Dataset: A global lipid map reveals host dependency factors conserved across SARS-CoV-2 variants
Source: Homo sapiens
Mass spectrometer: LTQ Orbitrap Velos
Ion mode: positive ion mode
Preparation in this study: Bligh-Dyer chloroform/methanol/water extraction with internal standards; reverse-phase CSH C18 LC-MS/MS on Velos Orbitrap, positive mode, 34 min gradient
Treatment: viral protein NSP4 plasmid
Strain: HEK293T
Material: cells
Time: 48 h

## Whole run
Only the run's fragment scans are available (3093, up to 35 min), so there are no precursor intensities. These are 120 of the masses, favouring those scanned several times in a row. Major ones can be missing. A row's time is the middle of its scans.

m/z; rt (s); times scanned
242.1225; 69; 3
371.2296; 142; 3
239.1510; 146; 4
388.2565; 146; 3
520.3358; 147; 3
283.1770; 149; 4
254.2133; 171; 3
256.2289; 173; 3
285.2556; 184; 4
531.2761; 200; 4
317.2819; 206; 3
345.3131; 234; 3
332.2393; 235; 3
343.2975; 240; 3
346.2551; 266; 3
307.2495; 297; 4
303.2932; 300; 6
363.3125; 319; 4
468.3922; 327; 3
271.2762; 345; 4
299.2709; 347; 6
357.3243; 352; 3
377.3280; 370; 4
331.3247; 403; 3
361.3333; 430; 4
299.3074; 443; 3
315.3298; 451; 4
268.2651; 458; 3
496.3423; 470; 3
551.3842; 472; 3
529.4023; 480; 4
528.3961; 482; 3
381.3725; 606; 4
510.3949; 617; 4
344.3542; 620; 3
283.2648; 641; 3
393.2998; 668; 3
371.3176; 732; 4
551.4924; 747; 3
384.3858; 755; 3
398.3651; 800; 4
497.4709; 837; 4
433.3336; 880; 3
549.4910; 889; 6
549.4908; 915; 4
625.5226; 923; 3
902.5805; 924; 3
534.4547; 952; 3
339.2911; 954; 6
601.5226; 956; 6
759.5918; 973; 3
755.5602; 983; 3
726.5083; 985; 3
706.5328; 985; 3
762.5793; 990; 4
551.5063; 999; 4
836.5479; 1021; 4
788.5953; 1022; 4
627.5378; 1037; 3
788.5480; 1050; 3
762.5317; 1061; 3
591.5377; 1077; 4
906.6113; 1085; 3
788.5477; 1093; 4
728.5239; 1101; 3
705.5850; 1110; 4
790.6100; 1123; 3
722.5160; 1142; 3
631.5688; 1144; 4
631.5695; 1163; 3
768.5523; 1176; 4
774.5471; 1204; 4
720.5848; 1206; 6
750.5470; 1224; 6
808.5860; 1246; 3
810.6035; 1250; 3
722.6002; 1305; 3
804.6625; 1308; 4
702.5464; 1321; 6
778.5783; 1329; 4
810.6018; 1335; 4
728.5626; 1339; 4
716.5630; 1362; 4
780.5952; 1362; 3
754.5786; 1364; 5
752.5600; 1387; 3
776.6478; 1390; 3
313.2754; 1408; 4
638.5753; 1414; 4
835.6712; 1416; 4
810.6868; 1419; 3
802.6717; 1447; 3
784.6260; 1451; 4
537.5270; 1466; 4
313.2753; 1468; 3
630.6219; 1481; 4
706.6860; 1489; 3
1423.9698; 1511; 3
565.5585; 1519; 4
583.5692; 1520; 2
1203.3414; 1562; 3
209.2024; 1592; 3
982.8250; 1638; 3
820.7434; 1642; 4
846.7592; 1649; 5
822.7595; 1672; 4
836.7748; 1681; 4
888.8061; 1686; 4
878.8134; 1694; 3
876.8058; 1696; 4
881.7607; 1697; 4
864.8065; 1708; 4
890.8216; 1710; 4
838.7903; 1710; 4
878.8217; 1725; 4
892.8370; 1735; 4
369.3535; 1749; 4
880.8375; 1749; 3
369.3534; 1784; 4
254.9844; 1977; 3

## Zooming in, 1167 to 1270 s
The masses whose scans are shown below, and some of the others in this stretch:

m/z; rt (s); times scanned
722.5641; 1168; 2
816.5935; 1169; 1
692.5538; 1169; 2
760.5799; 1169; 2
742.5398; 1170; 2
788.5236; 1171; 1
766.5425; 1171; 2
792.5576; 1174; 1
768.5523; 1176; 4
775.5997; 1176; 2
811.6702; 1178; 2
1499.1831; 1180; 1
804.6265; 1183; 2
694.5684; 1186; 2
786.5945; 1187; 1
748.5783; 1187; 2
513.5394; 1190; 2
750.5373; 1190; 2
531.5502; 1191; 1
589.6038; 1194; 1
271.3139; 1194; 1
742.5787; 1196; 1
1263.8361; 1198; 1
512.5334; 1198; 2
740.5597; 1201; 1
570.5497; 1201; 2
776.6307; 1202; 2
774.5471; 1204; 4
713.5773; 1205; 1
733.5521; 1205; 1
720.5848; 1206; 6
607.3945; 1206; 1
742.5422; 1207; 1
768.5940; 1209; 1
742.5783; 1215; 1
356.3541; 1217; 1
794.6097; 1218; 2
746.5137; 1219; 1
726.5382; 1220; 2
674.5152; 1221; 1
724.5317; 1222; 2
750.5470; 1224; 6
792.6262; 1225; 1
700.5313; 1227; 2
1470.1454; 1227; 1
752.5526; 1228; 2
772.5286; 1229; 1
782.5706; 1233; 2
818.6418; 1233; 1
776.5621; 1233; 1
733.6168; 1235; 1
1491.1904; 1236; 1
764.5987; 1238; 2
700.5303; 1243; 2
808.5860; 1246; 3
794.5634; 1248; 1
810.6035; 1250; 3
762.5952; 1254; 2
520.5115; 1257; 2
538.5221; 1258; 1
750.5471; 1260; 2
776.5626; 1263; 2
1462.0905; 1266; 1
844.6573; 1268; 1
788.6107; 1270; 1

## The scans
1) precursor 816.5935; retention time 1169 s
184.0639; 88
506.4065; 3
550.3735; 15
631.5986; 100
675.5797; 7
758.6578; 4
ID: Ion formula probably C48H83NO7P+. A better scan would help confirm this.

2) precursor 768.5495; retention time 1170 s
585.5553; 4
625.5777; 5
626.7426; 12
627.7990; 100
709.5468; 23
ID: Ion formula probably C43H77NO8P+. What was isolated is the M+2 isotope of that ion.

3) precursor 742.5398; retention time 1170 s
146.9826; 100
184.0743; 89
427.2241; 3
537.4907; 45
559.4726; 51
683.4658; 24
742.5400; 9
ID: Likely the lipid PC 31:0 (C39H78NO8P, [M+Na]+). Estimated probability 0.82.
Peak formulas, by exact mass:
742.5400 precursor
683.4658 C36H69NaO8P+
559.4726 C34H64NaO4+
537.4907 C34H65O4+
146.9826 C2H5NaO4P+

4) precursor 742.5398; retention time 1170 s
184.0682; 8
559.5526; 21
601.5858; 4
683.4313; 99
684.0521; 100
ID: Ion formula probably C39H78NNaO8P+. A better scan would help confirm this. Some main peaks are unassigned, so the spectrum may be mixed.

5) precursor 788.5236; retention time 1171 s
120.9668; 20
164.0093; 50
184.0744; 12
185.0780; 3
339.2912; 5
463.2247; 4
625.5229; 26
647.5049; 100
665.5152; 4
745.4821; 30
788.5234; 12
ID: Ion formula probably C43H76NNaO8P+. Estimated probability 0.84. Class: Glycerophospholipids.
Peak formulas, by exact mass:
788.5234 precursor
745.4821 C41H71NaO8P+
647.5049 C41H68NaO4+
625.5229 C41H69O4+
463.2247 C23H37NaO6P+
339.2912 C21H39O3+
164.0093 C2H8NNaO4P+

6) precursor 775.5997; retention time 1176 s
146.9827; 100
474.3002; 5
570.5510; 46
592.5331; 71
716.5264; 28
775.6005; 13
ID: The ion is C42H84N2O8P+. Estimated probability 0.90. Class: Glycerophospholipids. A better scan would help confirm this.
Peak formulas, by exact mass:
775.6005 precursor
716.5264 C39H75NO8P+
592.5331 C37H70NO4+
474.3002 C24H45NO6P+

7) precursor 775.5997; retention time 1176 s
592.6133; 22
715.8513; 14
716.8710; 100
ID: Ion formula probably C42H84N2O8P+. A better scan would help confirm this. Some main peaks are unassigned, so the spectrum may be mixed.

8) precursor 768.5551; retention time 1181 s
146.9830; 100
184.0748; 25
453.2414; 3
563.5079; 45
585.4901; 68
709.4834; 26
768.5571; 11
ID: Likely formula C41H80NO8P ([M+Na]+, ion C41H80NNaO8P+). Estimated probability 0.74.
Peak formulas, by exact mass:
768.5571 precursor
709.4834 C38H71NaO8P+
563.5079 C36H67O4+
146.9830 C2H5NaO4P+

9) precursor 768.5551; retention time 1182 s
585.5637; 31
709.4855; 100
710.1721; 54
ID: Ion formula probably C41H80NNaO8P+. A better scan would help confirm this. Some main peaks are unassigned, so the spectrum may be mixed.

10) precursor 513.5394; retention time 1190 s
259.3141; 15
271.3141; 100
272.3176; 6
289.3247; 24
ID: Likely inorganic or metal-containing ion. A better scan would help confirm this. Estimated probability 0.78.

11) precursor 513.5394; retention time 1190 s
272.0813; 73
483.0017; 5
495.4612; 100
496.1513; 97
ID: Likely inorganic or metal-containing ion. A better scan would help confirm this. Estimated probability 0.78.

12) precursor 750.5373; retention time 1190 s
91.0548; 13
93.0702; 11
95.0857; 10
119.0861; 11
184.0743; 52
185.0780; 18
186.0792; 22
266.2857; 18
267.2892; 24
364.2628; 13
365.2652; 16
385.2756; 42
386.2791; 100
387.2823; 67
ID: By mass alone: 119.0861 C9H11+, 95.0857 C7H11+, 93.0702 C7H9+, 91.0548 C7H7+. No formula scored well. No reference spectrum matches.

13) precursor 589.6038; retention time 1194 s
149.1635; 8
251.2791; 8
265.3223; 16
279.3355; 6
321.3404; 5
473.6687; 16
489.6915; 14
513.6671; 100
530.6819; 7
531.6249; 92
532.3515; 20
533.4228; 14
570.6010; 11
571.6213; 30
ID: Likely inorganic or metal-containing ion. Estimated probability 0.65.

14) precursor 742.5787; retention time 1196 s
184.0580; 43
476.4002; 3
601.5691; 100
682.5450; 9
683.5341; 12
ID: Ion formula probably C42H81NO7P+.

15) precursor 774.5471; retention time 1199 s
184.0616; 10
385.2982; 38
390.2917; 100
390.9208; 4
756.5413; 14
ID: Ion formula probably C45H77NO7P+. A better scan would help confirm this. Estimated probability 0.81.
Peak formulas, by exact mass:
184.0616 C8H10NO4+

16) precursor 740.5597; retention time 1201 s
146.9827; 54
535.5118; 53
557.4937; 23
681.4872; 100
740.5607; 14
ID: Tentatively the lipid PC O-32:1 (C40H80NO7P, [M+Na]+). Estimated probability 0.55.
Peak formulas, by exact mass:
740.5607 precursor
681.4872 C37H71NaO7P+
557.4937 C35H66NaO3+
535.5118 C35H67O3+
146.9827 C2H5NaO4P+

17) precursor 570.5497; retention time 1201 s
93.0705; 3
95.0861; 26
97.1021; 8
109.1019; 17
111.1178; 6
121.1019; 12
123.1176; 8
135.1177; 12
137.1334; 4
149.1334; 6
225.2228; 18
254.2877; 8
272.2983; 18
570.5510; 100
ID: By mass alone: 149.1334 C11H17+, 137.1334 C10H17+, 135.1177 C10H15+, 123.1176 C9H15+, 121.1019 C9H13+, 111.1178 C8H15+, 109.1019 C8H13+, 97.1021 C7H13+, 95.0861 C7H11+, 93.0705 C7H9+. No formula scored well. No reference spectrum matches.

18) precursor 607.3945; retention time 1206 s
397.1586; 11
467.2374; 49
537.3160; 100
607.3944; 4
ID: Likely formula C38H55O4P ([M+H]+, ion C38H56O4P+). Estimated probability 0.88. Class: Organic phosphoric acids and derivatives.
Peak formulas, by exact mass:
607.3944 precursor
537.3160 C33H46O4P+
467.2374 C28H36O4P+
397.1586 C23H26O4P+
Possible structures for C38H55O4P [M+H]+ (probability):
CCC(C)(C)c1ccc(OP(=O)(Oc2ccccc2)Oc2ccc(C(C)(C)CC)cc2C(C)(C)CC)c(C(C)(C)CC)c1 (in silico) (0.10)
CCC(C)(C)c1ccc(OP(=O)(Oc2ccc(C(C)(C)CC)cc2)Oc2ccc(C(C)(C)CC)cc2C(C)(C)CC)cc1 (in silico) (0.06)
not listed (0.84)

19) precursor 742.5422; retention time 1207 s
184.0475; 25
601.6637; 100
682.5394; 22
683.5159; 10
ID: Ion formula probably C41H77NO8P+. A better scan would help confirm this. Some main peaks are unassigned, so the spectrum may be mixed.

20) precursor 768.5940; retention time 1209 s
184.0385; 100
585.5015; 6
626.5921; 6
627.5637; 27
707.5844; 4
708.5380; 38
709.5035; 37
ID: Ion formula probably C44H83NO7P+. Estimated probability 0.79. Class: Glycerophospholipids. A better scan would help confirm this.
Peak formulas, by exact mass:
708.5380 C41H75NO6P+
627.5637 C41H73NO3+•
626.5921 C42H76NO2+
184.0385 C4H11NO5P+

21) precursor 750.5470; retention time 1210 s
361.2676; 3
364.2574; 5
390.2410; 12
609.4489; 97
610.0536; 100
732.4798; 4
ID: The ion is C43H77NO7P+. A better scan would help confirm this.

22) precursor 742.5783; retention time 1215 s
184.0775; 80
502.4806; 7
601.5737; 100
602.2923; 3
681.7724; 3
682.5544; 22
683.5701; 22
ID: Ion formula probably C42H81NO7P+. Estimated probability 0.84. Class: Glycerophospholipids.
Peak formulas, by exact mass:
601.5737 C37H78O3P+
184.0775 C12H10NO+

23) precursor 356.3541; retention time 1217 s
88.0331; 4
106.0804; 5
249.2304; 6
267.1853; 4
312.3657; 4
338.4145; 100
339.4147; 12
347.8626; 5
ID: The ion is C22H46NO2+. A better scan would help confirm this. Some main peaks are unassigned, so the spectrum may be mixed.

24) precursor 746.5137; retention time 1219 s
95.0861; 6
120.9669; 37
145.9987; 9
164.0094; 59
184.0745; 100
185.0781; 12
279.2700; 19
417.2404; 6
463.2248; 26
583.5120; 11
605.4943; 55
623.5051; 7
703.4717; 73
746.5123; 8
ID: Ion formula probably C41H74NNaO7P+. A better scan would help confirm this. Estimated probability 0.71.
Peak formulas, by exact mass:
746.5123 precursor
703.4717 C39H69NaO7P+
583.5120 C39H67O3+
463.2248 C23H37NaO6P+
417.2404 C19H39NaO6P+
279.2700 C19H35O+
164.0094 C2H8NNaO4P+
145.9987 C2H6NNaO3P+
95.0861 C7H11+

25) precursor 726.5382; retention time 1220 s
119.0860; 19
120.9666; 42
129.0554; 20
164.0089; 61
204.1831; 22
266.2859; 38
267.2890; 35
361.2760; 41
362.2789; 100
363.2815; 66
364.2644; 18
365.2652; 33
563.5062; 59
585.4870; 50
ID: Ion formula probably C41H75NO7P+. What was isolated is the M+2 isotope of that ion.

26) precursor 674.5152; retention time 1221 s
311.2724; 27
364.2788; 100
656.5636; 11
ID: Ion formula probably C37H73NO7P+. A better scan would help confirm this. Estimated probability 0.78.

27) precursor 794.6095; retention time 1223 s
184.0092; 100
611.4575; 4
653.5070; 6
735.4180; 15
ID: Tentatively the lipid PC 38:3 (C46H86NO8P, [M+H-H2O]+). Estimated probability 0.67.

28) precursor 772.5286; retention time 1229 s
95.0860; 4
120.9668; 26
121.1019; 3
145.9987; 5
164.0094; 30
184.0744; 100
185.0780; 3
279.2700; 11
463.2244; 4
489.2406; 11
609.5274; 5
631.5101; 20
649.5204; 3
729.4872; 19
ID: Ion formula probably C43H76NNaO7P+. Estimated probability 0.76.
Peak formulas, by exact mass:
729.4872 C41H71NaO7P+
489.2406 C25H39NaO6P+
279.2700 C19H35O+
164.0094 C2H8NNaO4P+
145.9987 C2H6NNaO3P+
95.0860 C7H11+

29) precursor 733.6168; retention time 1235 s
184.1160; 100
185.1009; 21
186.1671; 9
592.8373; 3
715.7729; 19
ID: Ion formula probably C41H84N2O6P+. What was isolated is the M+2 isotope of that ion.

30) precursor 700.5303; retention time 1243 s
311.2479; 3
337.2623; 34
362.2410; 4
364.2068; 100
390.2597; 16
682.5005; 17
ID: Tentatively the lipid PE 34:1 (C39H76NO8P, [M+H-H2O]+). Estimated probability 0.63.
Peak formulas, by exact mass:
364.2068 C20H31NO3P+
337.2623 C20H35NO3+•

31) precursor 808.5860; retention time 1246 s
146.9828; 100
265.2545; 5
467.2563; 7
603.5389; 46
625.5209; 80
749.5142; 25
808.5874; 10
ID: The ion is C44H84NNaO8P+. Estimated probability 0.95.
Peak formulas, by exact mass:
808.5874 precursor
749.5142 C41H75NaO8P+
603.5389 C39H71O4+
467.2563 C23H41NaO6P+
265.2545 C18H33O+
146.9828 C2H5NaO4P+

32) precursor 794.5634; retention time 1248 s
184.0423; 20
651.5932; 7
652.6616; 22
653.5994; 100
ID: Ion formula probably C45H79NO8P+. What was isolated is the M+2 isotope of that ion.

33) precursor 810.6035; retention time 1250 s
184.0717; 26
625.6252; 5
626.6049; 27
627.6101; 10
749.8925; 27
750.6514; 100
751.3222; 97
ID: The ion is C46H85NO8P+. A better scan would help confirm this. Some main peaks are unassigned, so the spectrum may be mixed.

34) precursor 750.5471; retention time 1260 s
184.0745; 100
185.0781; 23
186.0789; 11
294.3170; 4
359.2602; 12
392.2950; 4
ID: Ion formula probably C43H77NO7P+. Estimated probability 0.82. Class: Glycerophospholipids.
Peak formulas, by exact mass:
359.2602 C23H35O3+
184.0745 C5H15NO4P+

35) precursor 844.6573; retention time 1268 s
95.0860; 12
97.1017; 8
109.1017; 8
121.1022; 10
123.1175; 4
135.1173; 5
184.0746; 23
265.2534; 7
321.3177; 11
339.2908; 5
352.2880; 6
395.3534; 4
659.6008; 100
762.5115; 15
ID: By mass alone: 135.1173 C10H15+, 121.1022 C9H13+, 109.1017 C8H13+, 97.1017 C7H13+, 95.0860 C7H11+. No formula scored well. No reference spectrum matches.

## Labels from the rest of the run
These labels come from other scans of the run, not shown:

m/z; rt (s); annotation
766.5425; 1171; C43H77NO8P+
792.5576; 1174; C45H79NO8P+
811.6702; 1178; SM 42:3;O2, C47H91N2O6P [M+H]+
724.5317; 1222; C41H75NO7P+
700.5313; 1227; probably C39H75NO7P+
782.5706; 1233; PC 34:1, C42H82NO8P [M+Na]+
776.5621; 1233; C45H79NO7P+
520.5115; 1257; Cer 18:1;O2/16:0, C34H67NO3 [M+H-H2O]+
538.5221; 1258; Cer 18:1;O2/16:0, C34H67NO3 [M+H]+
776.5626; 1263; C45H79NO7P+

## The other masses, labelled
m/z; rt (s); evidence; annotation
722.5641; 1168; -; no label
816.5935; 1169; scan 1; tentatively C48H83NO7P+
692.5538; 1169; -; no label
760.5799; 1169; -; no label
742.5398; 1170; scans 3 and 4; likely PC 31:0, C39H78NO8P [M+Na]+
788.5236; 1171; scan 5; tentatively C43H76NNaO8P+
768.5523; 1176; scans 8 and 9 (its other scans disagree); probably C41H80NO8P [M+Na]+
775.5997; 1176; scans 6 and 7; probably C42H84N2O8P+
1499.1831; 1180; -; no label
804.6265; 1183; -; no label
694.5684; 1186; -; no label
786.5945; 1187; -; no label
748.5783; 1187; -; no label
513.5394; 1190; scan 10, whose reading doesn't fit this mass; no label
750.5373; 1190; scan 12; no label
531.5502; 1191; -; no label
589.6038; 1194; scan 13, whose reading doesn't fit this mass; no label
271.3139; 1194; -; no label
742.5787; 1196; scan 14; tentatively C42H81NO7P+
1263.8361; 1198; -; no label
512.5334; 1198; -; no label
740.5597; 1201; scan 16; tentatively PC O-32:1, C40H80NO7P [M+Na]+
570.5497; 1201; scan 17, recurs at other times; no label (perhaps background, or a peak's tail)
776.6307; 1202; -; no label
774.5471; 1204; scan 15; tentatively C45H77NO7P+
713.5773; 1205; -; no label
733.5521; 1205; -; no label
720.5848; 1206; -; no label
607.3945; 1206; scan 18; probably C38H55O4P [M+H]+
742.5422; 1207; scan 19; tentatively C41H77NO8P+ (the spectrum may be mixed)
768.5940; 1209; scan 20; tentatively C44H83NO7P+
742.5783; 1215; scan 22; tentatively C42H81NO7P+
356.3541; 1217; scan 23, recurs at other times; probably C22H46NO2+ (the spectrum may be mixed) (perhaps background, or a peak's tail)
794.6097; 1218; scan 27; tentatively PC 38:3, C46H86NO8P [M+H-H2O]+
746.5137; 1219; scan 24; tentatively C41H74NNaO7P+
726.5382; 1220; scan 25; perhaps an isotope peak of C41H75NO7P+
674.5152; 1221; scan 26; tentatively C37H73NO7P+
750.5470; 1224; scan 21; probably C43H77NO7P+
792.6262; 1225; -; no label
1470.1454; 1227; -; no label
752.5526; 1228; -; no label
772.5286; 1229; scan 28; tentatively C43H76NNaO7P+
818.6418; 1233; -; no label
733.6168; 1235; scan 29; perhaps an isotope peak of C41H84N2O6P+
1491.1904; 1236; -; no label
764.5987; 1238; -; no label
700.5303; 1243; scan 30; tentatively PE 34:1, C39H76NO8P [M+H-H2O]+
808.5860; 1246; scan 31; C44H84NNaO8P+
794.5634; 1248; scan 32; perhaps an isotope peak of C45H79NO8P+
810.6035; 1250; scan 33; probably C46H85NO8P+ (the spectrum may be mixed)
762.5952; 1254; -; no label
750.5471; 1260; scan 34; tentatively C43H77NO7P+
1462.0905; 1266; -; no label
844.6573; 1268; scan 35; no label
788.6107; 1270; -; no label